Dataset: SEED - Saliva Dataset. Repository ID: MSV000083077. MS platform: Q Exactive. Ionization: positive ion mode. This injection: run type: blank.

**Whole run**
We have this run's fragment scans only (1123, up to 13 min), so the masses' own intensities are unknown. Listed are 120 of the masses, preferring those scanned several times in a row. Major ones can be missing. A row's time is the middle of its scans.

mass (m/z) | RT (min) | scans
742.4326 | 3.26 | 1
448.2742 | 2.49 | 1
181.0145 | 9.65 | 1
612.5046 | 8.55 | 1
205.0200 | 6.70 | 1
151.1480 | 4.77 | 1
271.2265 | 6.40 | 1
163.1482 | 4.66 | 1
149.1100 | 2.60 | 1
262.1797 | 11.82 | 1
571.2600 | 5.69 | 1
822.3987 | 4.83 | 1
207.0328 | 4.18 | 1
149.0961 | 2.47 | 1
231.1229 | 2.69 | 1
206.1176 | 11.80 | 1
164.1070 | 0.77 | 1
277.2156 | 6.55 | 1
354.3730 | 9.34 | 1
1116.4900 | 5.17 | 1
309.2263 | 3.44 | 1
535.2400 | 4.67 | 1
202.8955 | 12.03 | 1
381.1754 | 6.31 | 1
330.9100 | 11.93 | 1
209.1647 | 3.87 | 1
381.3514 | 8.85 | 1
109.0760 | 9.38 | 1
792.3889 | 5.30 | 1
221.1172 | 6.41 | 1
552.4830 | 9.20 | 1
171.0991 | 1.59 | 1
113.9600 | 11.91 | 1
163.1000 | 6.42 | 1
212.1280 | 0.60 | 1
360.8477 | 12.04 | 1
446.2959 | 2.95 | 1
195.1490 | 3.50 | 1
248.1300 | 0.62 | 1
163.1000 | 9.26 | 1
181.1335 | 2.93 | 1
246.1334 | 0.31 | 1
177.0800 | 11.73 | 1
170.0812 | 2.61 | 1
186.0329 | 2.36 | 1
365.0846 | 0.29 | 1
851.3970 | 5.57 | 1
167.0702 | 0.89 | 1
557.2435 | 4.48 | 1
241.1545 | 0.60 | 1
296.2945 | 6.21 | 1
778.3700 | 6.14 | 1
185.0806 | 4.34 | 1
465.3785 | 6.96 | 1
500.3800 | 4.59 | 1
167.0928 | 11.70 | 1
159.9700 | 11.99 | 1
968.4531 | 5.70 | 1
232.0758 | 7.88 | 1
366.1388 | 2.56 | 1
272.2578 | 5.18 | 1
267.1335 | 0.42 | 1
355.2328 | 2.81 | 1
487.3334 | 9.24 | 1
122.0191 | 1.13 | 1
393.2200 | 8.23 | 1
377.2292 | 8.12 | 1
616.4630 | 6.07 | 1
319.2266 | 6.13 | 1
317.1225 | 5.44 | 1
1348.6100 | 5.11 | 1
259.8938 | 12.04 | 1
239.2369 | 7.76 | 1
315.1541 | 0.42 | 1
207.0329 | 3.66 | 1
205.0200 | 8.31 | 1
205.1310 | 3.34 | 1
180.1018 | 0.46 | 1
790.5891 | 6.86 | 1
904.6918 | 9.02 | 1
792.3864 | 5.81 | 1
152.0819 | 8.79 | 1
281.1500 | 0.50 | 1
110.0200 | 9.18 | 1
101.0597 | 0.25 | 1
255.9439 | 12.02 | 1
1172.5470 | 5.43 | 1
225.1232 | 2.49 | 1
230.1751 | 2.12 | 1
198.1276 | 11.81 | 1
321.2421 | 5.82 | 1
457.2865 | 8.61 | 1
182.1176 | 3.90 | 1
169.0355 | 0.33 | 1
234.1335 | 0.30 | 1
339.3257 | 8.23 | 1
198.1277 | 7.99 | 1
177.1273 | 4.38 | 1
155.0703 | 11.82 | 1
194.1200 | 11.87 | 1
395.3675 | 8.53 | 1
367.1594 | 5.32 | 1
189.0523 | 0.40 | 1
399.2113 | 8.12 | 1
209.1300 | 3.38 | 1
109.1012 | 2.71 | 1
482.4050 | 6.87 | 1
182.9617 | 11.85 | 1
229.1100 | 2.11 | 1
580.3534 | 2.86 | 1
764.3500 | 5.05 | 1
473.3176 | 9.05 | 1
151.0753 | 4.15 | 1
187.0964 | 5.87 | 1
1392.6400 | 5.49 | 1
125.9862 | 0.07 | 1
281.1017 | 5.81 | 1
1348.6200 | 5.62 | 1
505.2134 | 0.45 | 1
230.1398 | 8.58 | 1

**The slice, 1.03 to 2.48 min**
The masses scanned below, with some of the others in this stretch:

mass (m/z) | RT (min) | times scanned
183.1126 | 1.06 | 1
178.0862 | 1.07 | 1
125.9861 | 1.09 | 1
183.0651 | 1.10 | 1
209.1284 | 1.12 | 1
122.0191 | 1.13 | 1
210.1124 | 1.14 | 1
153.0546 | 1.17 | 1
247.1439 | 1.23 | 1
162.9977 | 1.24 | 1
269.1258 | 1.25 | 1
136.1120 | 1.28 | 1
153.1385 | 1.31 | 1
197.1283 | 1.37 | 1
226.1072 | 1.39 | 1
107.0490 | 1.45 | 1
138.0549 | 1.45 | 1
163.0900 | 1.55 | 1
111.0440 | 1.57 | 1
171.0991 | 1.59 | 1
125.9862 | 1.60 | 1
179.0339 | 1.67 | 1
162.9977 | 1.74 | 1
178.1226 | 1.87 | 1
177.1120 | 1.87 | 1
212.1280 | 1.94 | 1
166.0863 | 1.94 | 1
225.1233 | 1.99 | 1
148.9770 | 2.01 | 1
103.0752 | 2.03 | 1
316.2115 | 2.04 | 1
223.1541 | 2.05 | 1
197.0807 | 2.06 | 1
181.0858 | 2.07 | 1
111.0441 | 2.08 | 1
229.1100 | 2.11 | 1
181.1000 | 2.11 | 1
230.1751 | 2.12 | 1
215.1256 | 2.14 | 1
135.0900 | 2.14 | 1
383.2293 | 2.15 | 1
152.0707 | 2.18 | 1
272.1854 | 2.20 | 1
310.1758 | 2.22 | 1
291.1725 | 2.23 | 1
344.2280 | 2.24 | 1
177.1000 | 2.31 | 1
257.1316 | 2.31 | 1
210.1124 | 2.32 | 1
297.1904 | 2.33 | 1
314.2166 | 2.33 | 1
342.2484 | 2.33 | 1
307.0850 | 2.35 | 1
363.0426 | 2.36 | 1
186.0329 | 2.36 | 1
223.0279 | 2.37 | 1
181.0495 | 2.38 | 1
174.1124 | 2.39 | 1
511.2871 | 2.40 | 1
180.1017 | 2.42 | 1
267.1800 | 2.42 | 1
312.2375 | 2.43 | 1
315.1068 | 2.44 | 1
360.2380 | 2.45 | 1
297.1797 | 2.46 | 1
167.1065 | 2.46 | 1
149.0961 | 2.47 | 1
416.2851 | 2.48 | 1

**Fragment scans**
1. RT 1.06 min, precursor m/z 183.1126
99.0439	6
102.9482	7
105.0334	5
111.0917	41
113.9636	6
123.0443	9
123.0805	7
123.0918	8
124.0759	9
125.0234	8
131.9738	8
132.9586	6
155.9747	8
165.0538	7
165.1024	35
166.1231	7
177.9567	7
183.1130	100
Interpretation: Likely formula C9H14N2O2 ([M+H]+, ion C9H15N2O2+).
Peak formulas, by exact mass:
99.0439 C5H7O2+
105.0334 C7H5O+
111.0917 C6H11N2+
123.0443 C7H7O2+
123.0805 C8H11O+
123.0918 C7H11N2+
124.0759 C7H10NO+
165.1024 C9H13N2O+
183.1130 precursor

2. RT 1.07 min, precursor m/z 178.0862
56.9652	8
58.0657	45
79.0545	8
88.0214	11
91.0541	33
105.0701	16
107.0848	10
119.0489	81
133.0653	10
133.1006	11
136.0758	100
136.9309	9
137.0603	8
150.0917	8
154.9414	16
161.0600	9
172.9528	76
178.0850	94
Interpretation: Ion formula C10H12NO2+; adduct and structure open.
Structure candidates for C10H13NO3 [M+H-H2O]+, most likely first:
N-Acetyldopamine, CC(=O)NCCc1ccc(O)c(O)c1: 0.17
not listed: 0.83
Peak formulas, by exact mass:
58.0657 C3H8N+
79.0545 C6H7+
91.0541 C7H7+
105.0701 C8H9+
107.0848 C8H11+
119.0489 C8H7O+
133.0653 C9H9O+
136.0758 C8H10NO+
137.0603 C8H9O2+
150.0917 C9H12NO+
161.0600 C10H9O2+
178.0850 precursor

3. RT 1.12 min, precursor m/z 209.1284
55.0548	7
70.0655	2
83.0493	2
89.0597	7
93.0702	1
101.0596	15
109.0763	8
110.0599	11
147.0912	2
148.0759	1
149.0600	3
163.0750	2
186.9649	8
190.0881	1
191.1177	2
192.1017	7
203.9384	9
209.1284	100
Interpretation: Ion formula C11H17N2O2+; adduct and structure open.
Peak formulas, by exact mass:
55.0548 C4H7+
70.0655 C4H8N+
83.0493 C5H7O+
93.0702 C7H9+
101.0596 C5H9O2+
109.0763 C6H9N2+
110.0599 C6H8NO+
147.0912 C9H11N2+
148.0759 C9H10NO+
149.0600 C9H9O2+
163.0750 C10H11O2+
191.1177 C11H15N2O+
192.1017 C11H14NO2+
209.1284 precursor

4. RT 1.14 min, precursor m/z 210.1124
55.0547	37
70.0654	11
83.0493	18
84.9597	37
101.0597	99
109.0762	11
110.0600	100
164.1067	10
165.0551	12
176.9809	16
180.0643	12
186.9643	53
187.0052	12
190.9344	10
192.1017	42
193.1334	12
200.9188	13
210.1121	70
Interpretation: Likely formula C11H15NO3 ([M+H]+, ion C11H16NO3+).
Structure candidates for C11H15NO3 [M+H]+, most likely first:
5-(4-aminophenoxy)pentanoic acid, Nc1ccc(OCCCCC(=O)O)cc1: 0.11
CC(CCOc1ccc(N)cc1)C(=O)O (in silico): 0.09
not listed: 0.80
Peak formulas, by exact mass:
55.0547 C4H7+
70.0654 C4H8N+
83.0493 C5H7O+
101.0597 C5H9O2+
110.0600 C6H8NO+
164.1067 C10H14NO+
165.0551 C9H9O3+
192.1017 C11H14NO2+
210.1121 precursor

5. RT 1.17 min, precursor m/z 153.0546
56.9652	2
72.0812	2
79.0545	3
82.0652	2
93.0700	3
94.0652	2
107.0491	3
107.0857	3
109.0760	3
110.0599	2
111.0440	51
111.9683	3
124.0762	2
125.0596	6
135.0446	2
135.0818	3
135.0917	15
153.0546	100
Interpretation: Ion formula C8H9O3+; adduct and structure open.
Peak formulas, by exact mass:
79.0545 C6H7+
107.0491 C7H7O+
111.0440 C6H7O2+
125.0596 C7H9O2+
153.0546 precursor

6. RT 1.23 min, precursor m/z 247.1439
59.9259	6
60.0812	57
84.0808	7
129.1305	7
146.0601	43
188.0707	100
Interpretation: Ion formula C14H19N2O2+; adduct and structure open. Likely class: Carboxylic acids and derivatives.
Peak formulas, by exact mass:
60.0812 C3H10N+
84.0808 C5H10N+
146.0601 C9H8NO+
188.0707 C11H10NO2+

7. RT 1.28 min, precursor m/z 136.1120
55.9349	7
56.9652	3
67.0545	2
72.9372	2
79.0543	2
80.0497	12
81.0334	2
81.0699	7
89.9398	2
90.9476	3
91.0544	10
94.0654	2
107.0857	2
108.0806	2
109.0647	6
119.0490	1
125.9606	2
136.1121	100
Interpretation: Ion formula C9H14N+; adduct and structure open.
Peak formulas, by exact mass:
67.0545 C5H7+
79.0543 C6H7+
80.0497 C5H6N+
81.0699 C6H9+
91.0544 C7H7+
94.0654 C6H8N+
107.0857 C8H11+
108.0806 C7H10N+
136.1121 precursor

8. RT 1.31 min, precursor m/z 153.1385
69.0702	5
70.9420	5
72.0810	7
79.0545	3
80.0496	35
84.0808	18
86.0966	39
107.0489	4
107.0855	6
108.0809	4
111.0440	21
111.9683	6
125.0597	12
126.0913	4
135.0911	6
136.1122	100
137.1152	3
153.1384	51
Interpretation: Ion formula C9H17N2+; adduct and structure open.
Peak formulas, by exact mass:
69.0702 C5H9+
72.0810 C4H10N+
80.0496 C5H6N+
84.0808 C5H10N+
86.0966 C5H12N+
107.0855 C8H11+
136.1122 C9H14N+
153.1384 precursor

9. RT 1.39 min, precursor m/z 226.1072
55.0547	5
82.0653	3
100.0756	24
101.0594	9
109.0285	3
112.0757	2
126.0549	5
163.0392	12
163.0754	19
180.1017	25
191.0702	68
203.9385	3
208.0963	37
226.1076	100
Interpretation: Likely formula C11H15NO4 ([M+H]+, ion C11H16NO4+).
Peak formulas, by exact mass:
55.0547 C4H7+
82.0653 C5H8N+
100.0756 C5H10NO+
101.0594 C5H9O2+
109.0285 C6H5O2+
126.0549 C6H8NO2+
163.0392 C9H7O3+
163.0754 C10H11O2+
180.1017 C10H14NO2+
191.0702 C11H11O3+
208.0963 C11H14NO3+
226.1076 precursor

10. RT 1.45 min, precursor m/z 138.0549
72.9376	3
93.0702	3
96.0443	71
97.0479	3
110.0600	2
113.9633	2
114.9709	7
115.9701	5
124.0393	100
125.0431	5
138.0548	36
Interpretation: Ion formula C7H8NO2+; adduct and structure open.
Peak formulas, by exact mass:
96.0443 C5H6NO+
124.0393 C6H6NO2+
138.0548 precursor

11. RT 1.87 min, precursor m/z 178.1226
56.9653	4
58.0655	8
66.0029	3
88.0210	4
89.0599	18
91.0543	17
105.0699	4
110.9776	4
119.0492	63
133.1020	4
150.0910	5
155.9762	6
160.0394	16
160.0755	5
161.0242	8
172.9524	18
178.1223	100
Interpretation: Likely formula C11H15NO ([M+H]+, ion C11H16NO+).
Peak formulas, by exact mass:
58.0655 C3H8N+
91.0543 C7H7+
105.0699 C8H9+
119.0492 C8H7O+
133.1020 C10H13+
150.0910 C9H12NO+
178.1223 precursor

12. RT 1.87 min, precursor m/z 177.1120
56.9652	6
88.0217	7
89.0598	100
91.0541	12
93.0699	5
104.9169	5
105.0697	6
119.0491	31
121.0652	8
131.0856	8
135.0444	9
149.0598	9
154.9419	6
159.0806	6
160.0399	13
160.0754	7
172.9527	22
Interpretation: Ion formula C8H17O4+; adduct and structure open.
Peak formulas, by exact mass:
89.0598 C4H9O2+
91.0541 C7H7+
93.0699 C7H9+
105.0697 C8H9+

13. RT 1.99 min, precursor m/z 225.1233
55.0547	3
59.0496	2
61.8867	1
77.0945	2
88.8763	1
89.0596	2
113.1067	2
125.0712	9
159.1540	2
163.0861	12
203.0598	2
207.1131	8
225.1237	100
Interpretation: Likely formula C11H16N2O3 ([M+H]+, ion C11H17N2O3+). Likely class: Pyridines and derivatives.
Structure candidates for C11H16N2O3 [M+H]+, most likely first:
5-(4,6-dimethyl-2-oxopyrimidin-1-yl)pentanoic acid, Cc1cc(C)n(CCCCC(=O)O)c(=O)n1: 0.09
5-[(6-methoxy-2-pyridinyl)amino]pentanoic acid, COc1cccc(NCCCCC(=O)O)n1: 0.03
not listed: 0.88
Peak formulas, by exact mass:
55.0547 C4H7+
59.0496 C3H7O+
113.1067 C6H13N2+
125.0712 C6H9N2O+
163.0861 C9H11N2O+
207.1131 C11H15N2O2+
225.1237 precursor

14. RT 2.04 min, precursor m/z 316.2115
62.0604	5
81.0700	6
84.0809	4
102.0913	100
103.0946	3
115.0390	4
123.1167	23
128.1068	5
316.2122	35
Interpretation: Likely formula C16H29NO5 ([M+H]+, ion C16H30NO5+).
Structure candidates for C16H29NO5 [M+H]+, most likely first:
COC(=O)CCC(=O)OCCN1C(C)(C)CC(O)CC1(C)C: 0.11
CC1(C)CC(OC(=O)CCCC(=O)O)CC(C)(C)N1CCO (in silico): 0.03
COC(=O)CCC(=O)OC1CC(C)(C)N(CCO)C(C)(C)C1 (in silico): 0.03
not listed: 0.83
Peak formulas, by exact mass:
62.0604 C2H8NO+
81.0700 C6H9+
102.0913 C5H12NO+
115.0390 C5H7O3+
123.1167 C9H15+
128.1068 C7H14NO+
316.2122 precursor

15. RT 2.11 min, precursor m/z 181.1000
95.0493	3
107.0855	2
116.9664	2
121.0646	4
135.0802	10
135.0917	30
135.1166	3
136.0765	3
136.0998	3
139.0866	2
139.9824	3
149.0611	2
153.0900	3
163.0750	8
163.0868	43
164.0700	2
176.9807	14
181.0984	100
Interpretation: Ion formula C9H13N2O2+; adduct and structure open.
Peak formulas, by exact mass:
95.0493 C6H7O+
107.0855 C8H11+
121.0646 C8H9O+
135.0917 C8H11N2+
136.0765 C8H10NO+
139.0866 C7H11N2O+
163.0868 C9H11N2O+
164.0700 C9H10NO2+
181.0984 precursor

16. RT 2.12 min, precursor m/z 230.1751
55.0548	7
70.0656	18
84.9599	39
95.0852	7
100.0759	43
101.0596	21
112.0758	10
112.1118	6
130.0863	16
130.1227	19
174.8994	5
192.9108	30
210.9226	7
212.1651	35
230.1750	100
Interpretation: Ion formula C12H24NO3+; adduct and structure open.
Peak formulas, by exact mass:
55.0548 C4H7+
70.0656 C4H8N+
95.0852 C7H11+
100.0759 C5H10NO+
101.0596 C5H9O2+
112.0758 C6H10NO+
112.1118 C7H14N+
130.0863 C6H12NO2+
130.1227 C7H16NO+
212.1651 C12H22NO2+
230.1750 precursor

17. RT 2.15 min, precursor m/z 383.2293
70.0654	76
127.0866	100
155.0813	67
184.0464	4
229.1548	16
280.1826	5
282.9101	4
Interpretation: Likely formula C18H30N4O5 ([M+H]+, ion C18H31N4O5+).
Structure candidates for C18H30N4O5 [M+H]+, most likely first:
CC(C)CC(NC(=O)C1CCCN1C(=O)C1CCCN1C(=O)CN)C(=O)O (in silico): 0.10
CCC(C)C(NC(=O)C1CCCN1C(=O)C1CCCN1C(=O)CN)C(=O)O (in silico): 0.06
not listed: 0.84
Peak formulas, by exact mass:
70.0654 C4H8N+
127.0866 C6H11N2O+
155.0813 C7H11N2O2+
229.1548 C11H21N2O3+

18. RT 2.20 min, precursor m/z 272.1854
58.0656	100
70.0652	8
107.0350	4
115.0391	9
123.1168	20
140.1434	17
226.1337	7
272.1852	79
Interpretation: Likely formula C14H25NO4 ([M+H]+, ion C14H26NO4+).
Structure candidates for C14H25NO4 [M+H]+, most likely first:
COC(=O)CCC(=O)OC1CC(C)(C)NC(C)(C)C1: 0.25
CC1(C)CC(OC(=O)CCCC(=O)O)CC(C)(C)N1: 0.23
CC(CC(=O)OC1CC(C)(C)NC(C)(C)C1)C(=O)O: 0.04
not listed: 0.48
Peak formulas, by exact mass:
58.0656 C3H8N+
70.0652 C4H8N+
115.0391 C5H7O3+
123.1168 C9H15+
140.1434 C9H18N+
272.1852 precursor

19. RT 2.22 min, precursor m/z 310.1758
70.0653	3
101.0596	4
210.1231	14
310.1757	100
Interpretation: Likely formula C15H23N3O4 ([M+H]+, ion C15H24N3O4+).
Structure candidates for C15H23N3O4 [M+H]+, most likely first:
Cc1cc(CNC(=O)C2CCCN2C(=O)OC(C)(C)C)no1: 0.14
not listed: 0.86
Peak formulas, by exact mass:
70.0653 C4H8N+
101.0596 C5H9O2+
210.1231 C10H16N3O2+
310.1757 precursor

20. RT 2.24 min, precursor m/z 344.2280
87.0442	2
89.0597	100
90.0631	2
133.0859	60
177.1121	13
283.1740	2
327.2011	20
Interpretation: [M+NH4]+ of C14H30O8: heptaethylene glycol, OCCOCCOCCOCCOCCOCCOCCO.
Structure candidates for C14H30O8 [M+NH4]+, most likely first:
heptaethylene glycol, OCCOCCOCCOCCOCCOCCOCCO: 0.96
not listed: 0.04
Peak formulas, by exact mass:
89.0597 C4H9O2+ (*CCOCCO)
133.0859 C6H13O3+ (*CCOCCOCCO)
177.1121 C8H17O4+ (*CCOCCOCCOCCO)
327.2011 C14H31O8+

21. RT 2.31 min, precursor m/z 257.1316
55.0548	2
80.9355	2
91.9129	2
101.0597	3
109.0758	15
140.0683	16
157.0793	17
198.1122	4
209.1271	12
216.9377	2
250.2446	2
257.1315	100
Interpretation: Fragments with one fitting formula: 109.0758 C6H9N2+, 101.0597 C5H9O2+. Formula: undetermined. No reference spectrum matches.

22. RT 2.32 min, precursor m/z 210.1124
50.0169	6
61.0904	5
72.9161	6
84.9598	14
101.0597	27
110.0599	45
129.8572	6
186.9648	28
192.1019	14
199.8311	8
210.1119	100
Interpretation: Likely formula C11H15NO3 ([M+H]+, ion C11H16NO3+).
Structure candidates for C11H15NO3 [M+H]+, most likely first:
5-(4-aminophenoxy)pentanoic acid, Nc1ccc(OCCCCC(=O)O)cc1: 0.07
CC(CCOc1ccc(N)cc1)C(=O)O (in silico): 0.03
not listed: 0.90
Peak formulas, by exact mass:
101.0597 C5H9O2+
110.0599 C6H8NO+
192.1019 C11H14NO2+
210.1119 precursor

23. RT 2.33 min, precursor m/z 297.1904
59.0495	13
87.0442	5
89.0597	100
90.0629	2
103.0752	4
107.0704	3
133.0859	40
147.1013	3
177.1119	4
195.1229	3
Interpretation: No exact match. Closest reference: Tetraethyleneglycol monobutyl ether, CCCCOCCOCCOCCOCCO ([M+H]+ 251.1853), shifted by +46.0055 (+CH2O2). Ion C13H29O7+, neutral C13H28O7. The link is tentative.
Peak formulas, by exact mass:
59.0495 C3H7O+
87.0442 C4H7O2+
89.0597 C4H9O2+
103.0752 C5H11O2+
107.0704 C4H11O3+
133.0859 C6H13O3+
147.1013 C7H15O3+
177.1119 C8H17O4+
195.1229 C8H19O5+

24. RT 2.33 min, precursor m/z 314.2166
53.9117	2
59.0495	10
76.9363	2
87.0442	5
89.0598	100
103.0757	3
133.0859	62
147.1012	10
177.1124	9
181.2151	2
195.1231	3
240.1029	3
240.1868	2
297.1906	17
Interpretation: Elutes with scan 23, and together they fit one molecule, C13H28O7, as [M+H]+ there and [M+NH4]+ here. The ion is then C13H32NO7+.
Peak formulas, by exact mass:
59.0495 C3H7O+
87.0442 C4H7O2+
89.0598 C4H9O2+
133.0859 C6H13O3+
147.1012 C7H15O3+
297.1906 C13H29O7+

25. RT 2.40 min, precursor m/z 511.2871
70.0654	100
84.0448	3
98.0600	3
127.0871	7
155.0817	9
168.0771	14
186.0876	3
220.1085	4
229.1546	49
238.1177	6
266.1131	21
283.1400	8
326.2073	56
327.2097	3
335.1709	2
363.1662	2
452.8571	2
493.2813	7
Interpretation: Likely formula C23H38N6O7 ([M+H]+, ion C23H39N6O7+).
Peak formulas, by exact mass:
70.0654 C4H8N+
127.0871 C6H11N2O+
155.0817 C7H11N2O2+
168.0771 C7H10N3O2+
220.1085 C11H14N3O2+
229.1546 C11H21N2O3+
266.1131 C12H16N3O4+
283.1400 C12H19N4O4+
326.2073 C16H28N3O4+

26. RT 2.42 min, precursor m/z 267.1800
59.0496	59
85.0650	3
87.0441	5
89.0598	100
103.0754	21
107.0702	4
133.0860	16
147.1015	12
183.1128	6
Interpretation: Ion formula C12H27O6+; adduct and structure open.
Peak formulas, by exact mass:
59.0496 C3H7O+
87.0441 C4H7O2+
89.0598 C4H9O2+
103.0754 C5H11O2+
107.0702 C4H11O3+
133.0860 C6H13O3+
147.1015 C7H15O3+

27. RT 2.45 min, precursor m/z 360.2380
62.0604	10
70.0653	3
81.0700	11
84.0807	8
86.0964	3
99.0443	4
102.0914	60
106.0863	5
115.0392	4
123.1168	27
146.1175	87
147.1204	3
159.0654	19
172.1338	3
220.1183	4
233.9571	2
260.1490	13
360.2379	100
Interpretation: Likely formula C18H33NO6 ([M+H]+, ion C18H34NO6+).
Structure candidates for C18H33NO6 [M+H]+, most likely first:
COC(=O)CCC(=O)OC1CC(C)(C)N(OCC(C)(C)O)C(C)(C)C1: 0.04
CC(C)(O)CON1C(C)(C)CC(OC(=O)CCCC(=O)O)CC1(C)C: 0.03
CC1(C)CC(O)CC(C)(C)N1CCOCCOC(=O)CCCC(=O)O (in silico): 0.03
not listed: 0.90
Peak formulas, by exact mass:
62.0604 C2H8NO+
81.0700 C6H9+
84.0807 C5H10N+
99.0443 C5H7O2+
102.0914 C5H12NO+
106.0863 C4H12NO2+
115.0392 C5H7O3+
123.1168 C9H15+
146.1175 C7H16NO2+
159.0654 C7H11O4+
220.1183 C9H18NO5+
260.1490 C12H22NO5+
360.2379 precursor

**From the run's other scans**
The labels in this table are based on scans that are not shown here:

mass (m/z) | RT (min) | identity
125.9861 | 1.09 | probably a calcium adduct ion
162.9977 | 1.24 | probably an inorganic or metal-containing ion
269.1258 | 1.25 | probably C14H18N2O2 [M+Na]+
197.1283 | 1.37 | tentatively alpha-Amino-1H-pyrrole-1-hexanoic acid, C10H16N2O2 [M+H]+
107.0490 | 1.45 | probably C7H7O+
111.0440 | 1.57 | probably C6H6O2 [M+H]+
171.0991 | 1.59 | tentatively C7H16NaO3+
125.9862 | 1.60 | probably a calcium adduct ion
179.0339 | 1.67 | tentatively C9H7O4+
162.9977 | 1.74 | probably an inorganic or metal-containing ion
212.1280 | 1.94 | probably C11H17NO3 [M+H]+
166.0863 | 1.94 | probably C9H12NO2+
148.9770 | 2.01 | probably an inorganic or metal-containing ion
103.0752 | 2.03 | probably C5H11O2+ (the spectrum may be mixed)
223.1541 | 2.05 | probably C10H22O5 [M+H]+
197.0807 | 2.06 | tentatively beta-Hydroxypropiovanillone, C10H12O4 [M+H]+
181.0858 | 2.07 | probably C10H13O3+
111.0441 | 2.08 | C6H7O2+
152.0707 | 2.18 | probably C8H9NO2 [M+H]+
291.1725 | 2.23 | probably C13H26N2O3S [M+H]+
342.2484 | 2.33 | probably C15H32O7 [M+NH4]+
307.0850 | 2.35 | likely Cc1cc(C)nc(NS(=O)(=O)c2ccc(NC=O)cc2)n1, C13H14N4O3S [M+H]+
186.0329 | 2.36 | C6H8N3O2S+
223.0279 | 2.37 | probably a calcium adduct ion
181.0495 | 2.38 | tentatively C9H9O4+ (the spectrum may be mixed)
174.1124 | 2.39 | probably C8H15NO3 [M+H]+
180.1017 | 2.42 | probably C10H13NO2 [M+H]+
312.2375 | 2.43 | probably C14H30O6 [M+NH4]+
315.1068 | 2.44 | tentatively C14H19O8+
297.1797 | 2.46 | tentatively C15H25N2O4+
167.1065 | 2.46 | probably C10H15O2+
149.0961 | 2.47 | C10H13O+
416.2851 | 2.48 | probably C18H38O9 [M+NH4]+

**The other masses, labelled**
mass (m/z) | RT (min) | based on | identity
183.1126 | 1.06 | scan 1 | probably C9H14N2O2 [M+H]+
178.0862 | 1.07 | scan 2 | C10H12NO2+
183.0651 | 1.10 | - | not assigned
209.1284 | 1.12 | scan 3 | C11H17N2O2+
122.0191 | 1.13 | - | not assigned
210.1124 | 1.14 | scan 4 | probably C11H15NO3 [M+H]+
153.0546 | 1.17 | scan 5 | C8H9O3+
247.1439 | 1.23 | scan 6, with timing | probably [M+H]+ of the molecule that gives 269.1258 (C14H18N2O2)
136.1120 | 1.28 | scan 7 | C9H14N+
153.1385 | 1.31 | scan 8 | C9H17N2+
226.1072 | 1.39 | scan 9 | probably C11H15NO4 [M+H]+
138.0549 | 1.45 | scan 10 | C7H8NO2+
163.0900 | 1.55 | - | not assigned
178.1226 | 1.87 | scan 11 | probably C11H15NO [M+H]+
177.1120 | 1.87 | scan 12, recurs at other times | C8H17O4+ (perhaps background, or a peak's tail)
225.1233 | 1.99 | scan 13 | probably C11H16N2O3 [M+H]+
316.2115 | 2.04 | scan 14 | probably C16H29NO5 [M+H]+
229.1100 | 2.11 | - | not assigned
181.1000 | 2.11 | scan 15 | C9H13N2O2+
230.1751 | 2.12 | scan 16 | C12H24NO3+
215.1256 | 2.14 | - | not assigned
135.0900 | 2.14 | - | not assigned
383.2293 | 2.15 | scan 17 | probably C18H30N4O5 [M+H]+
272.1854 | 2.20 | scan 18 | probably C14H25NO4 [M+H]+
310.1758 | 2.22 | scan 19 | probably C15H23N3O4 [M+H]+
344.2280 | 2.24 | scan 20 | heptaethylene glycol, C14H30O8 [M+NH4]+, usually a lab contaminant
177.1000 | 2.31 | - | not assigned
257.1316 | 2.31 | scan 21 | not assigned
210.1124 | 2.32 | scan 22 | probably C11H15NO3 [M+H]+
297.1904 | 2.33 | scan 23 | probably C13H28O7 [M+H]+
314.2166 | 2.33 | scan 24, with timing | probably [M+NH4]+ of the molecule that gives 297.1904 (C13H28O7)
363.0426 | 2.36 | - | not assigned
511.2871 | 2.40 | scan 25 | probably C23H38N6O7 [M+H]+
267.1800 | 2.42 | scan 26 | C12H27O6+
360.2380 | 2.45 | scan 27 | probably C18H33NO6 [M+H]+

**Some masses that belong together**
- At 1.25 min, 2 masses probably come from one molecule, C14H18N2O2: 269.1258 [M+Na]+ and 247.1439 [M+H]+.
- At 2.33 min, 2 masses probably come from one molecule, C13H28O7: 297.1904 [M+H]+ and 314.2166 [M+NH4]+.